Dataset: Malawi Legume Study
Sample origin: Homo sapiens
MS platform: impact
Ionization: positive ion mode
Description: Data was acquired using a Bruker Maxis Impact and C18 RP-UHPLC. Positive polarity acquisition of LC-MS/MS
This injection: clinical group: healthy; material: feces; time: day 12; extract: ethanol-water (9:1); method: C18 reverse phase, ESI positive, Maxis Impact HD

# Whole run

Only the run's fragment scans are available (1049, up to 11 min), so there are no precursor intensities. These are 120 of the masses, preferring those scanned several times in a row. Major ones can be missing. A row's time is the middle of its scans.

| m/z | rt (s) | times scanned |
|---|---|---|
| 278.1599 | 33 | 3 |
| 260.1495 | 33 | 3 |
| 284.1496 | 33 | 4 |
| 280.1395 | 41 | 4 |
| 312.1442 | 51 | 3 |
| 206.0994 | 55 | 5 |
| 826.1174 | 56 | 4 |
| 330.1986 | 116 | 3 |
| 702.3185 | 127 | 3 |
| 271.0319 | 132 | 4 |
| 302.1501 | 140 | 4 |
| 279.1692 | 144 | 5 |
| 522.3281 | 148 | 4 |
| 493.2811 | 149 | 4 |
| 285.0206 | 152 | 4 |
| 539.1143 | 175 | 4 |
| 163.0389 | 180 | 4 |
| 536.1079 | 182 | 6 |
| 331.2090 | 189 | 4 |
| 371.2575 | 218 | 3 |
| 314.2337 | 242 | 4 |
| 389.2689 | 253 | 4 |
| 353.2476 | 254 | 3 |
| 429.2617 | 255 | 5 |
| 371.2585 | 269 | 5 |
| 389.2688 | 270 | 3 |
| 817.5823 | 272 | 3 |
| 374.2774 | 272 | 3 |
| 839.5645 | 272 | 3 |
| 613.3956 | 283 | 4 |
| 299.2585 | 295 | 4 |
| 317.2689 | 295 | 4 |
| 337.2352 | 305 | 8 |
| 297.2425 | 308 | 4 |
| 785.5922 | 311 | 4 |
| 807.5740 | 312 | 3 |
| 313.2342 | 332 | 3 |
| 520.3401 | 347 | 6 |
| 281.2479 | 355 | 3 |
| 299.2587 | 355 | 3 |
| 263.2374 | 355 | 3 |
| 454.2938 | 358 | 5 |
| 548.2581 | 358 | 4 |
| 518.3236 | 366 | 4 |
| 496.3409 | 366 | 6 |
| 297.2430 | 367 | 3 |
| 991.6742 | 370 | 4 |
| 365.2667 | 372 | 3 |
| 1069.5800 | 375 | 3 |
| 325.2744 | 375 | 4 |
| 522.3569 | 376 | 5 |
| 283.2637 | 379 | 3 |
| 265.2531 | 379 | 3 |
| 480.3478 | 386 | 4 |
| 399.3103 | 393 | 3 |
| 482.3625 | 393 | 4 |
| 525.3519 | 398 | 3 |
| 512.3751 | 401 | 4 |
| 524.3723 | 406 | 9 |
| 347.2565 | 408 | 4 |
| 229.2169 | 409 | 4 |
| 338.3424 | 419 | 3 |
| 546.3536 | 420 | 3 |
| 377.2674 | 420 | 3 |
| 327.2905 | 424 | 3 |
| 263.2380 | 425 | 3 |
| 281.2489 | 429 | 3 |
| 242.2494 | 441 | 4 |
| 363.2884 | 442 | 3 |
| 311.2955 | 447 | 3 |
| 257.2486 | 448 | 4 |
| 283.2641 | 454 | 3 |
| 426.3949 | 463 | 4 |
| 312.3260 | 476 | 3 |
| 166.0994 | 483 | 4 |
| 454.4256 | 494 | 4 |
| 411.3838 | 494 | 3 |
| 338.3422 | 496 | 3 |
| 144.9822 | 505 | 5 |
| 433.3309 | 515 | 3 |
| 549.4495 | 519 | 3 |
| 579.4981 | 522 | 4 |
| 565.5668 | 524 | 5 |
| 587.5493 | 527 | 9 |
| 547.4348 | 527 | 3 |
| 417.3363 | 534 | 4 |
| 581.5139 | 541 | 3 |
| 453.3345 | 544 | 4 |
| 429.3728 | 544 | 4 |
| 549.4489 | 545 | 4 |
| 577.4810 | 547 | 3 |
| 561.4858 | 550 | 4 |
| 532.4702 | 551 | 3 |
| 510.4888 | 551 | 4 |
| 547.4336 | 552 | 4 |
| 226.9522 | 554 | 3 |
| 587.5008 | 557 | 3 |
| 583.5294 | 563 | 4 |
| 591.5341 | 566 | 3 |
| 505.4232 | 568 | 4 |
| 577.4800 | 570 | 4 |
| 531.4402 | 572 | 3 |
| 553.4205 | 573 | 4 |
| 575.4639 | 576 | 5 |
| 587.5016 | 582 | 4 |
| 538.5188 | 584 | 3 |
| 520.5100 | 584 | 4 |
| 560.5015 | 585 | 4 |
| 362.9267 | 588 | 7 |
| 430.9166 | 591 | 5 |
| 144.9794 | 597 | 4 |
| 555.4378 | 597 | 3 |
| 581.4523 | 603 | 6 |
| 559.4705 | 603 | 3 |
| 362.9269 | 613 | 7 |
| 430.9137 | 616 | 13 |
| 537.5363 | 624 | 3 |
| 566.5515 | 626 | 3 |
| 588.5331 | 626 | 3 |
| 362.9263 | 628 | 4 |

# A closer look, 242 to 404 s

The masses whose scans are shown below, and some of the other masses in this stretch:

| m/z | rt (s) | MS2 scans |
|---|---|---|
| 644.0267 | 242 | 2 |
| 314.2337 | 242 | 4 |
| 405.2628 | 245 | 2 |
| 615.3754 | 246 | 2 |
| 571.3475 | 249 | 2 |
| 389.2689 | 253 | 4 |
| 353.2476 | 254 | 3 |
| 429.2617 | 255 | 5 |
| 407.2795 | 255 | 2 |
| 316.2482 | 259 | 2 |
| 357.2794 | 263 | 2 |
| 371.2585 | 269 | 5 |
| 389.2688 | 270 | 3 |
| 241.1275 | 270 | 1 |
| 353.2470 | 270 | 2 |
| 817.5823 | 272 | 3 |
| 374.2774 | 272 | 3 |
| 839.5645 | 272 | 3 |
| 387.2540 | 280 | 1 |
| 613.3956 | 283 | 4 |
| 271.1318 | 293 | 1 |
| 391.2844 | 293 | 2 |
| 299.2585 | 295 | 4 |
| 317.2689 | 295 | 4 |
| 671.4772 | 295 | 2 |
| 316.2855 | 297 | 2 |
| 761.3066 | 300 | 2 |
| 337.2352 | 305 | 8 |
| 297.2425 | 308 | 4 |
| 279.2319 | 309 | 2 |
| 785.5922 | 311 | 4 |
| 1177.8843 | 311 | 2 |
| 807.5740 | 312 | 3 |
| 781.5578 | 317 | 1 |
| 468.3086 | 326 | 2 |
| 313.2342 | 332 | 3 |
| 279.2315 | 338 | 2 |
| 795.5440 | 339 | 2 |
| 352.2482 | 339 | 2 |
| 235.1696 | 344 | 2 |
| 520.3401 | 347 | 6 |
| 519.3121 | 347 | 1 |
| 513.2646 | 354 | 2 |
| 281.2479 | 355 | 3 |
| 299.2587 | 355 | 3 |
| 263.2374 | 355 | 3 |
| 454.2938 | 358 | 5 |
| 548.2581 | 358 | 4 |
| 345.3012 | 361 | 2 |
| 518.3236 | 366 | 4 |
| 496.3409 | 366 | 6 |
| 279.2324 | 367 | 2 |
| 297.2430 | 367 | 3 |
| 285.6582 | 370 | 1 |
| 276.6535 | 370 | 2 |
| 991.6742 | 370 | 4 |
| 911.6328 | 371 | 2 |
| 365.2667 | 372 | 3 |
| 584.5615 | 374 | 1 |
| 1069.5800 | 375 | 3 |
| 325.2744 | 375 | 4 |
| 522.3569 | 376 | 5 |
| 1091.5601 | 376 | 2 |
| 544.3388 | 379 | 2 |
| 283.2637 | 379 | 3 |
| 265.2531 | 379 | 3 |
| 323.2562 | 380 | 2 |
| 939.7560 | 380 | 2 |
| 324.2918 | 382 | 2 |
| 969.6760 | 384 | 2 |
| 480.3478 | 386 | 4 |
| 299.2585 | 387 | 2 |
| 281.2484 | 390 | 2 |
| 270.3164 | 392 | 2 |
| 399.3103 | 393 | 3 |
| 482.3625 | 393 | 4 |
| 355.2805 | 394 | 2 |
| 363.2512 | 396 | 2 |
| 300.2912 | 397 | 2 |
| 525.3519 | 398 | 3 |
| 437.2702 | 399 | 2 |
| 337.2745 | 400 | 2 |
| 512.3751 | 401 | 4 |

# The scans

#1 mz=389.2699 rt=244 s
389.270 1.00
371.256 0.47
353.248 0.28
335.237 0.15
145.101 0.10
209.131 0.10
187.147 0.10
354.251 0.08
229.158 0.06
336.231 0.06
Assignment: The ion is C24H37O4+. Estimated probability 1.00. Likely class: Steroids and steroid derivatives.
Annotated peaks:
  145.101 C11H13+
  187.147 C14H19+
  209.131 C16H17+
  229.158 C16H21O+
  335.237 C24H31O+ (loss of 3 H2O)
  353.248 C24H33O2+ (loss of 2 H2O)
  371.256 C24H35O3+ (loss of H2O)
  389.270 precursor

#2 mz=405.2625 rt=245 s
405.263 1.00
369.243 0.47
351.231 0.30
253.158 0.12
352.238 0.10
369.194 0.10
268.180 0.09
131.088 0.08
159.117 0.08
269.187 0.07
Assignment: The ion is C24H37O5+. Estimated probability 0.95. Likely class: Steroids and steroid derivatives.
Annotated peaks:
  159.117 C12H15+
  351.231 C24H31O2+ (loss of 3 H2O)
  369.243 C24H33O3+ (loss of 2 H2O)
  405.263 precursor

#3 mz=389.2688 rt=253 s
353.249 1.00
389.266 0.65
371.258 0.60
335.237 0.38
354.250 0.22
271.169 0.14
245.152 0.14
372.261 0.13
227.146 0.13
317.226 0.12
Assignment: The ion is C24H37O4+. May be an in-source fragment. Estimated probability 1.00.
Annotated peaks:
  245.152 C16H21O2+
  271.169 C18H23O2+
  317.226 C24H29+
  335.237 C24H31O+ (loss of 3 H2O)
  353.249 C24H33O2+ (loss of 2 H2O)
  371.258 C24H35O3+ (loss of H2O)
  389.266 precursor

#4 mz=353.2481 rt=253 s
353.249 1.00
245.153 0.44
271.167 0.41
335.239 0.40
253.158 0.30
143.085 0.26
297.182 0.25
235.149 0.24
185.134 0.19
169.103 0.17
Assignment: The ion is C24H33O2+. May be an in-source fragment. Estimated probability 1.00.
Annotated peaks:
  143.085 C11H11+
  235.149 C18H19+
  245.153 C16H21O2+
  253.158 C18H21O+
  335.239 C24H31O+ (loss of H2O)
  353.249 precursor

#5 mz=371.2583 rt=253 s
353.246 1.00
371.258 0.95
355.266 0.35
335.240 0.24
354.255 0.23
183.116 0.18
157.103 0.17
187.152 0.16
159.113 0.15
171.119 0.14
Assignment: The ion is C24H35O3+. May be an in-source fragment. Estimated probability 0.99.
Annotated peaks:
  183.116 C14H15+
  335.240 C24H31O+ (loss of 2 H2O)
  353.246 C24H33O2+ (loss of H2O)
  371.258 precursor

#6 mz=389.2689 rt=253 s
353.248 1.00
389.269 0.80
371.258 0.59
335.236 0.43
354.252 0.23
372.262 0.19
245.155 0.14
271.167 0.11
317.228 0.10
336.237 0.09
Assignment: The ion is C24H37O4+. May be an in-source fragment. Estimated probability 1.00.
Annotated peaks:
  245.155 C16H21O2+
  271.167 C18H23O2+
  317.228 C24H29+
  335.236 C24H31O+ (loss of 3 H2O)
  353.248 C24H33O2+ (loss of 2 H2O)
  371.258 C24H35O3+ (loss of H2O)
  389.269 precursor

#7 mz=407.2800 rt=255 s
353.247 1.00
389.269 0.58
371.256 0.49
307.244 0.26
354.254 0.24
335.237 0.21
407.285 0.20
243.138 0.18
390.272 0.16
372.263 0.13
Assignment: [M+H]+ of C24H38O5. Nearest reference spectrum 3-alpha-7-beta-12-keto, CC(CCC(=O)O)C1CCC2C3C(O)CC4CC(O)CCC4(C)C3CC(=O)C12C; the fit is partial, so an isomer is as likely. Ambiguous: 7-Ketodeoxycholic acid (CC(CCC(=O)O)C1CCC2C3C(=O)CC4CC(O)CCC4(C)C3CC(O)C12C) fits too.
Annotated peaks:
  307.244 C23H31+
  335.237 C24H31O+
  353.247 C24H33O2+ (loss of 3 H2O)
  389.269 C24H37O4+ (loss of H2O)

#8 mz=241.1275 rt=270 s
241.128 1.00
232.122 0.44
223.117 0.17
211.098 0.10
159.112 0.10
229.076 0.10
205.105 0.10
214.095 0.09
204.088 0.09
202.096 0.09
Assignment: Mass differences fit H2O to 223.117.

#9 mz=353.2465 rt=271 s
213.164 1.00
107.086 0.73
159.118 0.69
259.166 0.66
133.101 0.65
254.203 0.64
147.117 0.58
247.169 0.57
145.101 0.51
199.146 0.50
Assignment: Ion formula probably C24H33O2+. This scan alone may not settle the call. Estimated probability 0.84.
Annotated peaks:
  107.086 C8H11+
  133.101 C10H13+
  145.101 C11H13+
  147.117 C11H15+
  213.164 C16H21+
  247.169 C16H23O2+

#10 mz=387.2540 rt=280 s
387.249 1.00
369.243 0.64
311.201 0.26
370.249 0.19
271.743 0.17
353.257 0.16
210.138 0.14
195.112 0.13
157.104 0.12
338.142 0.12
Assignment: Mass differences fit H2O to 369.243.

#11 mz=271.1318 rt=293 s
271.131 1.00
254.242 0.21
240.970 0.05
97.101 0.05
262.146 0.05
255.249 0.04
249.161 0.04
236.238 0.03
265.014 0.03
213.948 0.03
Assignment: Small ions: 97.101 C7H13+.

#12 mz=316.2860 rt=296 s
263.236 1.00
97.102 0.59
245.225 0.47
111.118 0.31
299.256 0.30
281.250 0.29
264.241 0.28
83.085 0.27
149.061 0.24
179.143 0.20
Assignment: Likely formula C18H34O3 ([M+NH4]+, ion C18H38NO3+). This scan alone may not settle the call. Estimated probability 0.92.
Annotated peaks:
  83.085 C6H11+
  97.102 C7H13+
  245.225 C18H29+
  263.236 C18H31O+ (loss of 2 H2O + NH3)
  299.256 C18H35O3+ (loss of NH3)
Structure candidates for C18H34O3 [M+NH4]+, most likely first:
  FA 18:1+1O, CCCCCCCCC1OC1CCCCCCCC(=O)O 14%
  other 86%

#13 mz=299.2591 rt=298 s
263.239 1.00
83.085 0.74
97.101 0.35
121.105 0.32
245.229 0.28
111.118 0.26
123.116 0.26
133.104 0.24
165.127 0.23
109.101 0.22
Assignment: Appears at about the same time as scan 12, and the two masses fit one molecule, C18H34O3, as [M+NH4]+ there and [M+H]+ here. So this ion is probably C18H35O3+.
Annotated peaks:
  83.085 C6H11+
  97.101 C7H13+
  109.101 C8H13+
  111.118 C8H15+
  123.116 C9H15+
  263.239 C18H31O+ (loss of 2 H2O)

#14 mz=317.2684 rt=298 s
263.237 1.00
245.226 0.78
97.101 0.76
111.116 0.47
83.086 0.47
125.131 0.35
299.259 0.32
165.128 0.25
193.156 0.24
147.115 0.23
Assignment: Likely formula C18H36O4 ([M+H]+, ion C18H37O4+). Estimated probability 0.97.
Annotated peaks:
  83.086 C6H11+
  97.101 C7H13+
  111.116 C8H15+
  165.128 C11H17O+
  245.226 C18H29+
  263.237 C18H31O+ (loss of 3 H2O)
  299.259 C18H35O3+ (loss of H2O)

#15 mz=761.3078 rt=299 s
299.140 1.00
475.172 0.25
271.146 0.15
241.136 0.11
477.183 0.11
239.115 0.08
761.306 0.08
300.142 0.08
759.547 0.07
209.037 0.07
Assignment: Ion formula probably C39H45N4O12+. This scan alone may not settle the call. Estimated probability 0.80.
Annotated peaks:
  271.146 C16H19N2O2+
  299.140 C17H19N2O3+
  761.306 precursor
Structure candidates for C39H44N4O12 [M+H]+, most likely first:
  Bilirubin glucuronide, C=CC1=C(C)C(=Cc2[nH]c(Cc3[nH]c(C=C4NC(=O)C(C)=C4C=C)c(C)c3CCC(=O)O)c(CCC(=O)OC3OC(C(=O)O)C(O)C(O)C3O)c2C)NC1=O 17%
  mono(glucosyluronic acid)bilirubin, C=CC1=C(C)C(=Cc2[nH]c(Cc3[nH]c(C=C4NC(=O)C(C)=C4C=C)c(C)c3CCC(=O)OC3OC(C(=O)O)C(O)C(O)C3O)c(CCC(=O)O)c2C)NC1=O 10%
  C=CC1=C(C)C(=Cc2[nH]c(Cc3[nH]c(C=C4NC(=O)C(C)=C4C=C)c(C)c3CCC(=O)O)c(CCC(=O)OC3C(O)OC(C(=O)O)C(O)C3O)c2C)NC1=O 5%
  other 68%

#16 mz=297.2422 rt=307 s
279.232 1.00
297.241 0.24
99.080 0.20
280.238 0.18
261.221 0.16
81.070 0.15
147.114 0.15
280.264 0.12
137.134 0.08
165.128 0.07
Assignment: Likely formula C18H32O3 ([M+H]+, ion C18H33O3+). Estimated probability 0.91. Likely class: Fatty Acyls.
Annotated peaks:
  81.070 C6H9+
  99.080 C6H11O+
  165.128 C11H17O+
  261.221 C18H29O+ (loss of 2 H2O)
  279.232 C18H31O2+ (loss of H2O)
  297.241 precursor

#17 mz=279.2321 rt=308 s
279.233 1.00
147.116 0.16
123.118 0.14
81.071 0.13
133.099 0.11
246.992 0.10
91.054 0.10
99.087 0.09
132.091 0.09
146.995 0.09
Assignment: The ion is C18H31O2+.

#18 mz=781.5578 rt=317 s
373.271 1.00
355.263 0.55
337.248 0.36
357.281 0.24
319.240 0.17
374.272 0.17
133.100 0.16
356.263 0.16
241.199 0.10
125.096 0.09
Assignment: Ion formula probably C48H77O8+.

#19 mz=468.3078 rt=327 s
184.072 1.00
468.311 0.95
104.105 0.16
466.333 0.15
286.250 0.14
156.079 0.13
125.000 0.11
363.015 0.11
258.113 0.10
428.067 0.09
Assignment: The ion is C22H47NO7P+. Estimated probability 0.91.
Annotated peaks:
  125.000 C2H6O4P+
  156.079 C4H15NO3P+
  184.072 C5H15NO4P+
  468.311 precursor

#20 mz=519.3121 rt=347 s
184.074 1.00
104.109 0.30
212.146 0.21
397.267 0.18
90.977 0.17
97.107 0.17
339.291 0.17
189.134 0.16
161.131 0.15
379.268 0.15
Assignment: Not annotated.

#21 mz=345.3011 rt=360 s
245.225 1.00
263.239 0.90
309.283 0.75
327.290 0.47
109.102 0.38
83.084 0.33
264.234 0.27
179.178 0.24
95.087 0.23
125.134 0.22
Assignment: Likely formula C20H40O4 ([M+H]+, ion C20H41O4+). Estimated probability 0.93.
Annotated peaks:
  109.102 C8H13+
  125.134 C9H17+
  179.178 C13H23+
  245.225 C18H29+
  263.239 C18H31O+
  327.290 C20H39O3+ (loss of H2O)

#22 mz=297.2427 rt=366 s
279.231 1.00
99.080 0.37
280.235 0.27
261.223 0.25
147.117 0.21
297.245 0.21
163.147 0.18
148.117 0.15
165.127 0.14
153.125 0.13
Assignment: Likely formula C18H32O3 ([M+H]+, ion C18H33O3+). Estimated probability 0.91.
Annotated peaks:
  99.080 C6H11O+
  147.117 C11H15+
  163.147 C12H19+
  165.127 C11H17O+
  261.223 C18H29O+ (loss of 2 H2O)
  279.231 C18H31O2+ (loss of H2O)
  297.245 precursor

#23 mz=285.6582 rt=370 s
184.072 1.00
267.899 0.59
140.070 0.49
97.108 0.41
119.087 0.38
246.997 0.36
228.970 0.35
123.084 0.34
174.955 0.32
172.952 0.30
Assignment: No annotation.

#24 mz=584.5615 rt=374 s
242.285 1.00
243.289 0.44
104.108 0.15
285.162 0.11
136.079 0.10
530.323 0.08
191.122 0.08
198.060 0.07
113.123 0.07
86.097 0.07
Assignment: Ion formula probably C36H74NO4+. Estimated probability 0.84.
Annotated peaks:
  242.285 C16H36N+

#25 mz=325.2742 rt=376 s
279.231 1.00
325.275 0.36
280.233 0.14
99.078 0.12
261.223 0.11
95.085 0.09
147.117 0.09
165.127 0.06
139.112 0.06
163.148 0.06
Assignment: A weak lead: FA 18:2;O ethyl ester, C20H36O3, [M+H]+. Estimated probability 0.54.
Annotated peaks:
  95.085 C7H11+
  139.112 C9H15O+
  147.117 C11H15+
  163.148 C12H19+
  165.127 C11H17O+
  261.223 C18H29O+
  279.231 C18H31O2+ (loss of C2H6O)
  325.275 precursor

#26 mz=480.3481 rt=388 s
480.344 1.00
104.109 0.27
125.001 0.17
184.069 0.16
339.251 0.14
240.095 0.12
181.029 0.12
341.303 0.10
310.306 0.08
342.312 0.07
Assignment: Ion formula probably C24H51NO6P+.

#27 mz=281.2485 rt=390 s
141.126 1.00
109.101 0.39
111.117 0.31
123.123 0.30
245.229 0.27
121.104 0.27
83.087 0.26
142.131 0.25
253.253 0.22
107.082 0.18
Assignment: The ion is C18H33O2+.

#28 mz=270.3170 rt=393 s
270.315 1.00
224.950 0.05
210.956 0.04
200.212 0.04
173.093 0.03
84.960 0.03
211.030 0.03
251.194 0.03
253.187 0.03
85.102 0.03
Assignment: The ion is C18H40N+. This scan alone may not settle the call.

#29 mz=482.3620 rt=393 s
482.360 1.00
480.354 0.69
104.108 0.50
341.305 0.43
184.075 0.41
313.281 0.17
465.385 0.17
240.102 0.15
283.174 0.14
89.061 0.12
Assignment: The ion is C24H53NO6P+. This scan alone may not settle the call.

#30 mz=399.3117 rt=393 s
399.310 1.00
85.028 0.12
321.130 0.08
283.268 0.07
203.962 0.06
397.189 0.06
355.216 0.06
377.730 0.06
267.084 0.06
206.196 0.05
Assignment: Ion formula probably C21H44NaO5+. This ion alone may not settle the call.

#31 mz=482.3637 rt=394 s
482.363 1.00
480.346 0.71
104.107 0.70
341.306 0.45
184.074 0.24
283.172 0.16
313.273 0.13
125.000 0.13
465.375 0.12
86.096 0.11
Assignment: The ion is C24H53NO6P+. This scan alone may not settle the call.

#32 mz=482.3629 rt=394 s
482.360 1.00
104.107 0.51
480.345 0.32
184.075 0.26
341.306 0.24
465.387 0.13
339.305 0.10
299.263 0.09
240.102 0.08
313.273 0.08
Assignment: Probably LPC O-16:0, C24H52NO6P, as [M+H]+. This scan alone may not settle the call. Estimated probability 0.76.
Annotated peaks:
  104.107 C5H14NO+
  313.273 C19H37O3+
  341.306 C21H41O3+
  482.360 precursor

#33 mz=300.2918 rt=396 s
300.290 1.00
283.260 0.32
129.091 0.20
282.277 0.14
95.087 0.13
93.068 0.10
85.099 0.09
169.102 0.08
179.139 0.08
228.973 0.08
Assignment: Ion formula probably C18H38NO2+.

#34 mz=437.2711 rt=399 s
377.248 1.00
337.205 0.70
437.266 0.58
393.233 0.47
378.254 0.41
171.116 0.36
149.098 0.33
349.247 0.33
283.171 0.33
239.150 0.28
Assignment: Mass differences fit C2H4O2 to 377.248.

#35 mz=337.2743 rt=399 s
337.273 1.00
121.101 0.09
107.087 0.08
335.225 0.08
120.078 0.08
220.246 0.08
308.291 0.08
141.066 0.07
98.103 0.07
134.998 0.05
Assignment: Tentatively Pregnanetriol, CC(O)C1(O)CCC2C3CCC4CC(O)CCC4(C)C3CCC21C (C21H36O3, [M+H]+).

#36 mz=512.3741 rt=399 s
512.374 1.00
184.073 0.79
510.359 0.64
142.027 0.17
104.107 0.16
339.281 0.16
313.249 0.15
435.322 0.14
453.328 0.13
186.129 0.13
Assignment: Small ions: 104.107 C5H14NO+.

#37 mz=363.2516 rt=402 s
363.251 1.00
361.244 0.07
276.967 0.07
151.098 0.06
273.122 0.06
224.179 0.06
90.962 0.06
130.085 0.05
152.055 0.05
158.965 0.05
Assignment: Ion formula probably C20H36NaO4+. This ion alone may not settle the call.

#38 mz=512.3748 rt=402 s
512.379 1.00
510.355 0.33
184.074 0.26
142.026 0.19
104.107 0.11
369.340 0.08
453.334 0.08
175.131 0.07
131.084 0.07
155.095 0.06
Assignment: Small ions: 104.107 C5H14NO+.

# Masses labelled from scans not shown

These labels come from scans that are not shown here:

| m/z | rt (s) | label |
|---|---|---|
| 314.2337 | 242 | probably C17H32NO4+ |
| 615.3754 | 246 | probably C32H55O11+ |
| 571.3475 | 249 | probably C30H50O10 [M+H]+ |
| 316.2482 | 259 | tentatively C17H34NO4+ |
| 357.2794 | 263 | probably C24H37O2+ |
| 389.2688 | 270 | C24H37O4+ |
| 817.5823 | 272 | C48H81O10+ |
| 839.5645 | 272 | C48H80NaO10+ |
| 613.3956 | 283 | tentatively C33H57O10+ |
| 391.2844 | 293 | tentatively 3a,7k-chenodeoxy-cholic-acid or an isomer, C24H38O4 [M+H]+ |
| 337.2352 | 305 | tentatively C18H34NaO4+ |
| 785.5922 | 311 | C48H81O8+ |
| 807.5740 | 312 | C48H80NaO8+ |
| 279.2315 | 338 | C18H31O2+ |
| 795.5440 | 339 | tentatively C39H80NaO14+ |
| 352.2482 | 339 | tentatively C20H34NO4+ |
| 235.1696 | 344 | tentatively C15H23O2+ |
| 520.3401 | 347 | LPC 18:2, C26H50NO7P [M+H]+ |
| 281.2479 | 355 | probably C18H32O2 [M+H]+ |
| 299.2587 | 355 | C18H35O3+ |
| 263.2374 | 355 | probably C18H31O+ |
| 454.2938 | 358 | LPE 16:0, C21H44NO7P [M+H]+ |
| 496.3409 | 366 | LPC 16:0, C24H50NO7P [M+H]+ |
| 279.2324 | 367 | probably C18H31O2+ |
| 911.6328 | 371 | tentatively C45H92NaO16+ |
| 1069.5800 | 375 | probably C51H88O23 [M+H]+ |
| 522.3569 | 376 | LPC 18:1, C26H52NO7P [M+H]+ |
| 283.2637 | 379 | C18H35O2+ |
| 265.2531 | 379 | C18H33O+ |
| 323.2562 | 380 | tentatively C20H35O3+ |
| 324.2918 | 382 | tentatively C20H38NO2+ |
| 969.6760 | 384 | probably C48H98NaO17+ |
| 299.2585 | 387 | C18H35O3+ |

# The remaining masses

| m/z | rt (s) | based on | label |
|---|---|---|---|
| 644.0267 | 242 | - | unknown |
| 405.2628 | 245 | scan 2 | C24H37O5+ |
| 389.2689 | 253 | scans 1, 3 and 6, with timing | probably [M+H-H2O]+ of the molecule that gives 407.2795 (tentatively 3-alpha-7-beta-12-keto or an isomer) |
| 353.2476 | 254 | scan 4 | C24H33O2+ |
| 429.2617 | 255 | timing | probably [M+Na]+ of the molecule that gives 407.2795 (tentatively 3-alpha-7-beta-12-keto or an isomer) |
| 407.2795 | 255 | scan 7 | tentatively 3-alpha-7-beta-12-keto or an isomer, C24H38O5 [M+H]+ |
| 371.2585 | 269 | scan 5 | C24H35O3+ |
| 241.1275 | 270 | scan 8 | unknown |
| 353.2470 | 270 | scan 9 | tentatively C24H33O2+ |
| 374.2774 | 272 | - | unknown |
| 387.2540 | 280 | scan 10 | unknown |
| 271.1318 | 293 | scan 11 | unknown |
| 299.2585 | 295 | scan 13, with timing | probably [M+H]+ of the molecule that gives 316.2855 (C18H34O3) |
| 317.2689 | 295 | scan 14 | probably C18H36O4 [M+H]+ |
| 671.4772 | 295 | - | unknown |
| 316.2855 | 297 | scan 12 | probably C18H34O3 [M+NH4]+ |
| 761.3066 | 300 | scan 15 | tentatively C39H45N4O12+ |
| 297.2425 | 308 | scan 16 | probably C18H32O3 [M+H]+ |
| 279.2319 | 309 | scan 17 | probably C18H31O2+ |
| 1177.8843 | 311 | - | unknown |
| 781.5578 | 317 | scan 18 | tentatively C48H77O8+ |
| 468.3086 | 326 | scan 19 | C22H47NO7P+ |
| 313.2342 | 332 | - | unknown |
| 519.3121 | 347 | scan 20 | unknown |
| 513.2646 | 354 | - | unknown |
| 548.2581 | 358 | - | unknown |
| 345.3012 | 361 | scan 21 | probably C20H40O4 [M+H]+ |
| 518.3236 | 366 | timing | probably [M+Na]+ of the molecule that gives 496.3409 (LPC 16:0) |
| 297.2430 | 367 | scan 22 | probably C18H32O3 [M+H]+ |
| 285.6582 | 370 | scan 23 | unknown |
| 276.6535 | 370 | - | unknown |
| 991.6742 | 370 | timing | probably [2M+H]+ of the molecule that gives 496.3409 (LPC 16:0) |
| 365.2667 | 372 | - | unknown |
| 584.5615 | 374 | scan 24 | tentatively C36H74NO4+ |
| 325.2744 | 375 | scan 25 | tentatively FA 18:2;O ethyl ester, C20H36O3 [M+H]+ |
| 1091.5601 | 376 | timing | probably [M+Na]+ of the molecule that gives 1069.5800 (C51H88O23) |
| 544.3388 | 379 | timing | probably [M+Na]+ of the molecule that gives 522.3569 (LPC 18:1) |
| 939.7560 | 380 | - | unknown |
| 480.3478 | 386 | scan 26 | tentatively C24H51NO6P+ |
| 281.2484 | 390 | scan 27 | probably C18H33O2+ |
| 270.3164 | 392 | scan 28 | probably C18H40N+ |
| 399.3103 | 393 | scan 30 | tentatively C21H44NaO5+ |
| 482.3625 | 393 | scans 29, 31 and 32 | likely LPC O-16:0, C24H52NO6P [M+H]+ |
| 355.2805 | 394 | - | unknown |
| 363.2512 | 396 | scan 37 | tentatively C20H36NaO4+ |
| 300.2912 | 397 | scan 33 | tentatively C18H38NO2+ |
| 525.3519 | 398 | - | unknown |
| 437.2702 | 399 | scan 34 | unknown |
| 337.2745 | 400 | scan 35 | tentatively Pregnanetriol, C21H36O3 [M+H]+ |
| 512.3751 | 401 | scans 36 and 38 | unknown |

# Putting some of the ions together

- At 255 s, 3 masses probably come from one molecule, tentatively 3-alpha-7-beta-12-keto or an isomer (C24H38O5): 407.2795 [M+H]+, 429.2617 [M+Na]+ and 389.2689 [M+H-H2O]+.
- At 297 s, 2 masses probably come from one molecule, C18H34O3: 316.2855 [M+NH4]+ and 299.2585 [M+H]+.
- At 366 s, 3 masses probably come from one molecule, LPC 16:0 (C24H50NO7P): 496.3409 [M+H]+, 518.3236 [M+Na]+ and 991.6742 [2M+H]+.
- At 375 s, 2 masses probably come from one molecule, C51H88O23: 1069.5800 [M+H]+ and 1091.5601 [M+Na]+.
- At 376 s, 2 masses probably come from one molecule, LPC 18:1 (C26H52NO7P): 522.3569 [M+H]+ and 544.3388 [M+Na]+.